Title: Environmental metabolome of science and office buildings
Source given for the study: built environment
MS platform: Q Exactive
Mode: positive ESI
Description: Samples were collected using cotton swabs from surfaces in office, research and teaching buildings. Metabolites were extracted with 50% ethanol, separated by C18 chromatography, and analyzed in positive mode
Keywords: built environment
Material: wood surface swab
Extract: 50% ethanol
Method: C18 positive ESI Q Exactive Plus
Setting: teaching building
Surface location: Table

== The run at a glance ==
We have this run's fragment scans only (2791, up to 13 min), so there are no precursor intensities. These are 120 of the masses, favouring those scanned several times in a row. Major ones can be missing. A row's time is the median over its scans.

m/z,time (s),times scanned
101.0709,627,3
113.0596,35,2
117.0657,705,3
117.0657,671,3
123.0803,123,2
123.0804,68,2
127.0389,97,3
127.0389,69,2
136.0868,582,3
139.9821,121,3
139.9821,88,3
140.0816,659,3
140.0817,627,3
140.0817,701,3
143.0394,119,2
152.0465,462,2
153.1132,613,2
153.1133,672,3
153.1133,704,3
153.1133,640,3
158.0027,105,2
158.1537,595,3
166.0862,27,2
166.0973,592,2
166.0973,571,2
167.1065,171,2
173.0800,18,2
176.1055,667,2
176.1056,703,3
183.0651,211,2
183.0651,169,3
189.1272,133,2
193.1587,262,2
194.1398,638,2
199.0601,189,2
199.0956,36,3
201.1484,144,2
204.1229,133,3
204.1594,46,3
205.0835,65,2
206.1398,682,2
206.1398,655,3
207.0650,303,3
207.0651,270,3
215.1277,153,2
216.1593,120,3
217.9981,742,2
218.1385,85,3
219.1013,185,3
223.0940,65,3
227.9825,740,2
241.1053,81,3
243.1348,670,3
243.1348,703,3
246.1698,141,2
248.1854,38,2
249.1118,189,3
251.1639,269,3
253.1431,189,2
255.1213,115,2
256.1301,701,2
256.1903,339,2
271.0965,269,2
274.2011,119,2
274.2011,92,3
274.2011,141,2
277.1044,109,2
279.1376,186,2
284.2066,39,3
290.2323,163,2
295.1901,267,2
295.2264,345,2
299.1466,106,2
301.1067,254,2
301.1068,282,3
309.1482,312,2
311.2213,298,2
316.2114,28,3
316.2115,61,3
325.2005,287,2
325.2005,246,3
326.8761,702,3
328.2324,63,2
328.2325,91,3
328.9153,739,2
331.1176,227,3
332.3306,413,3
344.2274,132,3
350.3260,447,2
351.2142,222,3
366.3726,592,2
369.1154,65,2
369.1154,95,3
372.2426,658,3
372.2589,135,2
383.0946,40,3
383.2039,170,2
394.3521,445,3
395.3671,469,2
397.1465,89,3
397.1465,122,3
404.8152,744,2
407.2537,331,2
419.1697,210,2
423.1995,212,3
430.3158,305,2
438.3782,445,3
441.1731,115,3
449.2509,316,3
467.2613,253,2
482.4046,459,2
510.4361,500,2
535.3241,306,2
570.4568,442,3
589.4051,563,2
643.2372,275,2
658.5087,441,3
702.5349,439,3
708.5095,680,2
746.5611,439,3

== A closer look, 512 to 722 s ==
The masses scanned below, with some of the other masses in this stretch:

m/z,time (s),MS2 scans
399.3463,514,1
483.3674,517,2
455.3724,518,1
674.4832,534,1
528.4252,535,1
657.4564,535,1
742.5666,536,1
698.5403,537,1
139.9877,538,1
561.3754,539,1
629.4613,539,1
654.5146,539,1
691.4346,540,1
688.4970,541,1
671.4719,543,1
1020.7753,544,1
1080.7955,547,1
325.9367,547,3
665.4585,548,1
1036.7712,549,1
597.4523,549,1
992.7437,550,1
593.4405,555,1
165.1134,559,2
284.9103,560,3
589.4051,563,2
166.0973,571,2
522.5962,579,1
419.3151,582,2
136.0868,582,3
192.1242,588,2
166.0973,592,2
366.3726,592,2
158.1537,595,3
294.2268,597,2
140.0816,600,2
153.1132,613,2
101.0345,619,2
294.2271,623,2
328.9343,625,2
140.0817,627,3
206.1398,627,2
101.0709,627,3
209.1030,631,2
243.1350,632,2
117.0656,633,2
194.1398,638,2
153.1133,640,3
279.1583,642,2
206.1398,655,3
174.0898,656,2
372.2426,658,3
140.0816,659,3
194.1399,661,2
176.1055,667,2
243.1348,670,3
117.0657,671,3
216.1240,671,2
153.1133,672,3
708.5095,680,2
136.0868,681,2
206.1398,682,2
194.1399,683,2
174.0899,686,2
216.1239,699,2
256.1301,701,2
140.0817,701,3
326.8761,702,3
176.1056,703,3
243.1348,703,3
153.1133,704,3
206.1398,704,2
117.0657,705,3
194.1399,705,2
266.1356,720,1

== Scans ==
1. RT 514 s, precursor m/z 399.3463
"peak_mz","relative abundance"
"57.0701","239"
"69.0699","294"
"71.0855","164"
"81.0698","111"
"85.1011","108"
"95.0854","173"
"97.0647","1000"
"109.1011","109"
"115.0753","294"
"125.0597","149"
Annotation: Ion C24H47O4+, likely [M+H]+ of C24H46O4; structure open. Estimated probability 0.85.
Fragment ions: 57.0701 C4H9+; 69.0699 C5H9+; 71.0855 C5H11+; 81.0698 C6H9+; 85.1011 C6H13+; 95.0854 C7H11+; 97.0647 C6H9O+; 109.1011 C8H13+; 115.0753 C6H11O2+; 125.0597 C7H9O2+

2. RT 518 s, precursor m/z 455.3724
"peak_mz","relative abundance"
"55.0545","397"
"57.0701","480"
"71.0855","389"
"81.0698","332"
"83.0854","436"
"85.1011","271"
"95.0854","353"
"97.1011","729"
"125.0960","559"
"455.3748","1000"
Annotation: Tentative composition C27H51O5+. Estimated probability 0.88. Likely class: Glycerolipids.
Fragment ions: 55.0545 C4H7+; 57.0701 C4H9+; 71.0855 C5H11+; 81.0698 C6H9+; 83.0854 C6H11+; 85.1011 C6H13+; 95.0854 C7H11+; 97.1011 C7H13+; 455.3748 precursor

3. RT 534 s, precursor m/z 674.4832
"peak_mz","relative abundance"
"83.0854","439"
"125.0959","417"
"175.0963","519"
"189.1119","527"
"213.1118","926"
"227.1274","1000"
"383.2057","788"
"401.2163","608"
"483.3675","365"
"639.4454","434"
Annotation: Tentative composition C36H68NO10+.
Fragment ions: 83.0854 C6H11+; 175.0963 C8H15O4+; 189.1119 C9H17O4+; 213.1118 C11H17O4+; 227.1274 C12H19O4+; 401.2163 C20H33O8+; 483.3675 C28H51O6+; 639.4454 C36H63O9+

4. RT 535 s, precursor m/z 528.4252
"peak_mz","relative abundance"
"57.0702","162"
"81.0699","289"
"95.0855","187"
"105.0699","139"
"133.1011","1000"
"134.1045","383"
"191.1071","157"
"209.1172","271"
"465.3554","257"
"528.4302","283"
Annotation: Ion C30H58NO6+, likely [M+NH4]+ of C30H54O6; structure open. Estimated probability 0.77.
Fragment ions: 57.0702 C4H9+; 81.0699 C6H9+; 95.0855 C7H11+; 105.0699 C8H9+; 133.1011 C10H13+; 191.1071 C12H15O2+; 209.1172 C12H17O3+; 465.3554 C28H49O5+; 528.4302 precursor

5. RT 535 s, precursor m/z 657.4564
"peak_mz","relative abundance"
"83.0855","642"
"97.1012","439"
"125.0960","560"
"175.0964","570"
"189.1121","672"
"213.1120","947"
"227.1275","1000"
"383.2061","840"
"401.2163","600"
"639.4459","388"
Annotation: Tentative composition C36H65O10+.
Fragment ions: 83.0855 C6H11+; 97.1012 C7H13+; 175.0964 C8H15O4+; 189.1121 C9H17O4+; 213.1120 C11H17O4+; 227.1275 C12H19O4+; 383.2061 C20H31O7+; 401.2163 C20H33O8+; 639.4459 C36H63O9+

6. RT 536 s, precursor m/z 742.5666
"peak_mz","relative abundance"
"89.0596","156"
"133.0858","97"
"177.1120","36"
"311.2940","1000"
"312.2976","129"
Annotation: [M+NH4]+ of C38H76O12; a weak lead is CCCCCCCCCCCCCCCCCC(=O)OCCOCCOCCOCCOCCOCCOCCOCCOCCOCCO or something close to it. Estimated probability 0.69. Likely class: Fatty Acyls.
Fragment ions: 89.0596 C4H9O2+; 133.0858 C6H13O3+; 311.2940 C20H39O2+

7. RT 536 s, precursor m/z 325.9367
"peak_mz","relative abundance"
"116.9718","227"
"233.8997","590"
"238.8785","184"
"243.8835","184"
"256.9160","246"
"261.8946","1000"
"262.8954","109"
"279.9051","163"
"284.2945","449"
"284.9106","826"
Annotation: Likely inorganic or metal-containing ion. Estimated probability 0.80.

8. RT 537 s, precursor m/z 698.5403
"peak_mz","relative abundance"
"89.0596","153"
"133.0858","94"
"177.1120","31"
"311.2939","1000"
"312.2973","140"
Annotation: Likely CCCCCCCCCCCCCCCCCC(=O)OCCOCCOCCOCCOCCOCCOCCOCCOCCO or a close isomer (C36H72O11, [M+NH4]+). Estimated probability 0.74. Likely class: Fatty Acyls.
Fragment ions: 89.0596 C4H9O2+; 133.0858 C6H13O3+; 311.2939 C20H39O2+

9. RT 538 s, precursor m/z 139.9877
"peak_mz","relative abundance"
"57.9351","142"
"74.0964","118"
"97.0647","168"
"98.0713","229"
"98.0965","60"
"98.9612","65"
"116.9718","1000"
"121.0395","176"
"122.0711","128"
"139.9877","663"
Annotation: Likely inorganic or metal-containing ion. A better scan would help confirm this. Estimated probability 0.78.

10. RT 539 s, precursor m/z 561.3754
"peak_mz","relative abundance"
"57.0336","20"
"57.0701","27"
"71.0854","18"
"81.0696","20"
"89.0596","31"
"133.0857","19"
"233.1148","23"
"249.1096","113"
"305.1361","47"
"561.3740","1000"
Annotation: Ion C31H54NaO7+, likely [M+Na]+ of C31H54O7; structure open. Estimated probability 0.85. Likely class: Glycerolipids. This ion alone may not settle the call.
Fragment ions: 57.0336 C3H5O+; 57.0701 C4H9+; 71.0854 C5H11+; 81.0696 C6H9+; 233.1148 C12H18NaO3+; 249.1096 C12H18NaO4+; 305.1361 C15H22NaO5+; 561.3740 precursor

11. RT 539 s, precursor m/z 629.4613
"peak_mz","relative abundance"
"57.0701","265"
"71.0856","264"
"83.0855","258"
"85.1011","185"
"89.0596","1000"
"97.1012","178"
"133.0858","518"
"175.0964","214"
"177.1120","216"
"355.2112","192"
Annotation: Tentative composition C35H65O9+. Estimated probability 0.63.
Fragment ions: 57.0701 C4H9+; 71.0856 C5H11+; 83.0855 C6H11+; 85.1011 C6H13+; 97.1012 C7H13+; 175.0964 C8H15O4+; 355.2112 C19H31O6+

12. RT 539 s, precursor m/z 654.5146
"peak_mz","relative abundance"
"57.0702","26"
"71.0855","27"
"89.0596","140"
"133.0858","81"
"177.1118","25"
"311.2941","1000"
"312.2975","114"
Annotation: Likely CCCCCCCCCCCCCCCCCC(=O)OCCOCCOCCOCCOCCOCCOCCOCCO or a close isomer (C34H68O10, [M+NH4]+). Estimated probability 0.73. Likely class: Fatty Acyls.
Fragment ions: 311.2941 C20H39O2+

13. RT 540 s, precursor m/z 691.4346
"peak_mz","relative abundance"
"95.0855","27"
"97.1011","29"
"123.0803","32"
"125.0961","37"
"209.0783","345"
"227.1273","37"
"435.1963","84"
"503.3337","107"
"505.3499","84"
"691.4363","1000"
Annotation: Fragments with one fitting formula: 123.0803 C8H11O+, 97.1011 C7H13+, 95.0855 C7H11+. No formula scored well. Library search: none.

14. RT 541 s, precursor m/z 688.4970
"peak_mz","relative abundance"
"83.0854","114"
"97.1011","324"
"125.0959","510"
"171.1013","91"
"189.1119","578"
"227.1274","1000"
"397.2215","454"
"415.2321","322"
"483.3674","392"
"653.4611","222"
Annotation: Tentative composition C37H70NO10+.
Fragment ions: 83.0854 C6H11+; 97.1011 C7H13+; 171.1013 C9H15O3+; 189.1119 C9H17O4+; 227.1274 C12H19O4+; 415.2321 C21H35O8+; 483.3674 C28H51O6+; 653.4611 C37H65O9+

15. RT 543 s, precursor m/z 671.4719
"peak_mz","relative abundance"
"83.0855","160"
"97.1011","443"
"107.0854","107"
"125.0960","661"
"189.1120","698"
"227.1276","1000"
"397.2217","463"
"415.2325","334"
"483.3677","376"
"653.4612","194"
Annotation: Tentative composition C37H67O10+.
Fragment ions: 83.0855 C6H11+; 97.1011 C7H13+; 107.0854 C8H11+; 189.1120 C9H17O4+; 227.1276 C12H19O4+; 397.2217 C21H33O7+; 415.2325 C21H35O8+; 483.3677 C28H51O6+; 653.4612 C37H65O9+

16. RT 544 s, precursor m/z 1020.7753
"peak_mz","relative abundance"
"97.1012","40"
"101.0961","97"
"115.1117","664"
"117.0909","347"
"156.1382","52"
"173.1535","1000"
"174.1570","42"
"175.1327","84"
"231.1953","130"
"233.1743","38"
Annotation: Tentative composition C52H110NO17+. Estimated probability 0.64.
Fragment ions: 97.1012 C7H13+; 101.0961 C6H13O+; 115.1117 C7H15O+; 117.0909 C6H13O2+; 156.1382 C9H18NO+; 173.1535 C10H21O2+; 175.1327 C9H19O3+; 231.1953 C13H27O3+
Structure candidates for C52H106O17 [M+NH4]+, most likely first: 48% CCCCOCC(C)OCC(C)OCC(C)OCC(C)OCC(C)OCC(C)OCC(C)OCC(C)OCC(C)OCC(C)OCC(C)OCC(C)OCC(C)OCC(C)OCC(C)OCC(C)O; 52% other

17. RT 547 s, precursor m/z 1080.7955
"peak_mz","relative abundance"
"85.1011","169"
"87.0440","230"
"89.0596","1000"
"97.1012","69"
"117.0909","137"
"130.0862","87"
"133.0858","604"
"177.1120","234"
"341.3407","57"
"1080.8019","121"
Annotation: Ion C54H114NO19+, likely [M+NH4]+ of C54H110O19; structure open. Estimated probability 0.87. Likely class: Organooxygen compounds.
Fragment ions: 85.1011 C6H13+; 87.0440 C4H7O2+; 89.0596 C4H9O2+; 97.1012 C7H13+; 117.0909 C6H13O2+; 133.0858 C6H13O3+; 177.1120 C8H17O4+; 341.3407 C22H45O2+; 1080.8019 precursor
Structure candidates for C54H110O19 [M+NH4]+, most likely first: 48% CCCCCCCCCCCCCCCCCCOCCOCCOCCOCCOCCOCCOCCOCCOCCOCCOCCOCCOCCOCCOCCOCCOCCOCCO; 52% other

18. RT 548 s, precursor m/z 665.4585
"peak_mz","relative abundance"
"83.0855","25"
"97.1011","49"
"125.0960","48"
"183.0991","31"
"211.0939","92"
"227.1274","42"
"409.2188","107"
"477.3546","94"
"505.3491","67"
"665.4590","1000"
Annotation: Tentative composition C36H66NaO9+.
Fragment ions: 83.0855 C6H11+; 97.1011 C7H13+; 183.0991 C8H16NaO3+; 211.0939 C9H16NaO4+; 227.1274 C12H19O4+; 409.2188 C20H34NaO7+; 477.3546 C27H50NaO5+; 505.3491 C28H50NaO6+; 665.4590 precursor

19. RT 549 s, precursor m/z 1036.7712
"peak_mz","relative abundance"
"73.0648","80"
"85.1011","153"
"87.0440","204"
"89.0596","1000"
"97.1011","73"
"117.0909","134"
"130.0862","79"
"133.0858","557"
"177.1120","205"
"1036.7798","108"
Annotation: Ion C52H110NO18+, likely [M+NH4]+ of C52H106O18; structure open. Estimated probability 0.84.
Fragment ions: 73.0648 C4H9O+; 85.1011 C6H13+; 87.0440 C4H7O2+; 89.0596 C4H9O2+; 97.1011 C7H13+; 117.0909 C6H13O2+; 133.0858 C6H13O3+; 177.1120 C8H17O4+; 1036.7798 precursor
Structure candidates for C52H106O18 [M+NH4]+, most likely first: 48% CCCCCCCCCCCCCCCCCCOCCOCCOCCOCCOCCOCCOCCOCCOCCOCCOCCOCCOCCOCCOCCOCCOCCO; 52% other

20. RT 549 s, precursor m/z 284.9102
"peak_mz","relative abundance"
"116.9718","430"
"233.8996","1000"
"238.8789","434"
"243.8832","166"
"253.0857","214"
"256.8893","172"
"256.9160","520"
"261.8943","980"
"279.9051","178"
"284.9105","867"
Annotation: Likely inorganic or metal-containing ion. Estimated probability 0.80.

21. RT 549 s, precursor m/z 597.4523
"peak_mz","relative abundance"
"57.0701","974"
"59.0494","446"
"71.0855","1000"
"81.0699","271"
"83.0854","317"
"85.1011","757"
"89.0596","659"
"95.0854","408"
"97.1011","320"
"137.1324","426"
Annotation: Tentative composition C38H61O5+. This ion alone may not settle the call. Estimated probability 0.81.
Fragment ions: 57.0701 C4H9+; 59.0494 C3H7O+; 71.0855 C5H11+; 81.0699 C6H9+; 83.0854 C6H11+; 85.1011 C6H13+; 95.0854 C7H11+; 97.1011 C7H13+; 137.1324 C10H17+

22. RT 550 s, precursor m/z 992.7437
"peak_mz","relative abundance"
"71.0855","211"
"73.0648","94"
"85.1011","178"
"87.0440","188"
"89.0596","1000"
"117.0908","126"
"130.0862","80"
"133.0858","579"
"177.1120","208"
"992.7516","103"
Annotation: [M+NH4]+ of C50H102O17; a weak lead is CCCCCCCCCCCCCCCCCCOCCOCCOCCOCCOCCOCCOCCOCCOCCOCCOCCOCCOCCOCCOCCOCCO or something close to it. Estimated probability 0.52.
Fragment ions: 71.0855 C5H11+; 73.0648 C4H9O+; 85.1011 C6H13+; 87.0440 C4H7O2+; 89.0596 C4H9O2+; 117.0908 C6H13O2+; 133.0858 C6H13O3+; 177.1120 C8H17O4+; 992.7516 precursor

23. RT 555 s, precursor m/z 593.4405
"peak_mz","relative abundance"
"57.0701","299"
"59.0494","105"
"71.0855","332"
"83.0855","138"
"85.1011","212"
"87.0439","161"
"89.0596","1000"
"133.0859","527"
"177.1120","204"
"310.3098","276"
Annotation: Fragments with one fitting formula: 133.0859 C6H13O3+, 89.0596 C4H9O2+, 87.0439 C4H7O2+, 85.1011 C6H13+, 83.0855 C6H11+, 71.0855 C5H11+, 59.0494 C3H7O+, 57.0701 C4H9+. Often a marker: 133.0859 (polyethylene glycol unit), 89.0596 (polyethylene glycol unit); isomers are possible. No formula scored well. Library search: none.

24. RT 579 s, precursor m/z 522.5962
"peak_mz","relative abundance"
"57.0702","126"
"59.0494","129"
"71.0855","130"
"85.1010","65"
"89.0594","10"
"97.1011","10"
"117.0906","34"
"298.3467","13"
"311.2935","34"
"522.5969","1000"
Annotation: Composition C36H76N+; not identified further. Estimated probability 0.99. Likely class: Organonitrogen compounds.
Fragment ions: 57.0702 C4H9+; 71.0855 C5H11+; 85.1010 C6H13+; 97.1011 C7H13+; 298.3467 C20H44N+; 522.5969 precursor

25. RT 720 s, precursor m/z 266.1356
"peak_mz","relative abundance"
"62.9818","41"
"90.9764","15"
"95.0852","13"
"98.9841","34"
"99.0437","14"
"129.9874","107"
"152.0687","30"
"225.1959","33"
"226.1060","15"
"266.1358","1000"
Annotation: Fragments with one fitting formula: 99.0437 C5H7O2+, 95.0852 C7H11+. No formula scored well. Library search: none.

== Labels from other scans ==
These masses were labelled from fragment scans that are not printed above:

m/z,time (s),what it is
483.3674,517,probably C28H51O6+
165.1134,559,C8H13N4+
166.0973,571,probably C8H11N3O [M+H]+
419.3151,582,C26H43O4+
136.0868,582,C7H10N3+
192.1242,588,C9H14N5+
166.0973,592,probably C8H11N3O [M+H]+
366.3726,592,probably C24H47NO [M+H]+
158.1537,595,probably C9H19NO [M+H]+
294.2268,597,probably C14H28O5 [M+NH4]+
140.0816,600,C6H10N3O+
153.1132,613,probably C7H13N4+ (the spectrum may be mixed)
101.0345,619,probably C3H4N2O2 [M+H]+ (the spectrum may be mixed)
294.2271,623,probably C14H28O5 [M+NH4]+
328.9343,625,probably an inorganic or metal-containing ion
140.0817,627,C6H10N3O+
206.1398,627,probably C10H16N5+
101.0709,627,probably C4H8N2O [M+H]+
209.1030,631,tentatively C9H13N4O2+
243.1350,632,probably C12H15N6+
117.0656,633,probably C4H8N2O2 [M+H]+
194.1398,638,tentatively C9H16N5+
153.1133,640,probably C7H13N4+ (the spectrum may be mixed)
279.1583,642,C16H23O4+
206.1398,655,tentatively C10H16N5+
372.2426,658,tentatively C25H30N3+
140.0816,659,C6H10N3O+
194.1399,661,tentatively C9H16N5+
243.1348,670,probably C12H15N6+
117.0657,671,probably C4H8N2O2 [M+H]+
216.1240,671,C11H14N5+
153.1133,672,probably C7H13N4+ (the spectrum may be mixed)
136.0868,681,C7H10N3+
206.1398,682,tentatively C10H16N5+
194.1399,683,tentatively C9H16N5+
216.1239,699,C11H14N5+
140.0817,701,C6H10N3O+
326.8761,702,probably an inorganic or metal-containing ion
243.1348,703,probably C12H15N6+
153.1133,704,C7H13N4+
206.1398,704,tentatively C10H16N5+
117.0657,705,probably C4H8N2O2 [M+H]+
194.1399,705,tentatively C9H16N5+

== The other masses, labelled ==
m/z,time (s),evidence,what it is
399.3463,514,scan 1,probably C24H46O4 [M+H]+
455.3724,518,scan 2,tentatively C27H51O5+
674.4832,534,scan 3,tentatively C36H68NO10+
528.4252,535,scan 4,probably C30H54O6 [M+NH4]+
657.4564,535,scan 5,tentatively C36H65O10+
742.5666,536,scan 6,"tentatively CCCCCCCCCCCCCCCCCC(=O)OCCOCCOCCOCCOCCOCCOCCOCCOCCOCCO or an isomer, C38H76O12 [M+NH4]+, usually a lab contaminant"
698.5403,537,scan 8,"likely CCCCCCCCCCCCCCCCCC(=O)OCCOCCOCCOCCOCCOCCOCCOCCOCCO or an isomer, C36H72O11 [M+NH4]+, usually a lab contaminant"
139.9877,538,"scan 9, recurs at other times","probably an inorganic or metal-containing ion (perhaps background, or a peak's tail)"
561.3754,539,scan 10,probably C31H54O7 [M+Na]+
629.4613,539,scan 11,tentatively C35H65O9+
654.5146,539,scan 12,"likely CCCCCCCCCCCCCCCCCC(=O)OCCOCCOCCOCCOCCOCCOCCOCCO or an isomer, C34H68O10 [M+NH4]+, usually a lab contaminant"
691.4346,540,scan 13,unlabelled
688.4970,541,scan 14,tentatively C37H70NO10+
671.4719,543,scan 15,tentatively C37H67O10+
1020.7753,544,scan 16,tentatively C52H110NO17+
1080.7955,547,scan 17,"probably C54H110O19 [M+NH4]+, in a PEG-type series, so probably a contaminant"
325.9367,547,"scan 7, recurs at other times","probably an inorganic or metal-containing ion (perhaps background, or a peak's tail)"
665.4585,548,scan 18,tentatively C36H66NaO9+
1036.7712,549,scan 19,"probably C52H106O18 [M+NH4]+, in a PEG-type series, so probably a contaminant"
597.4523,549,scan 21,tentatively C38H61O5+
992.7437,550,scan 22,"tentatively CCCCCCCCCCCCCCCCCCOCCOCCOCCOCCOCCOCCOCCOCCOCCOCCOCCOCCOCCOCCOCCOCCO or an isomer, C50H102O17 [M+NH4]+, usually a lab contaminant"
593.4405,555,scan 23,unlabelled
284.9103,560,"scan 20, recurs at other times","probably an inorganic or metal-containing ion (perhaps background, or a peak's tail)"
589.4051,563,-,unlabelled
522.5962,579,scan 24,C36H76N+
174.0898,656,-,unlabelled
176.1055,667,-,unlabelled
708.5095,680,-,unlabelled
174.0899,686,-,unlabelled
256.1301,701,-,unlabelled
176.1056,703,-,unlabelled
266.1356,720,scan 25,unlabelled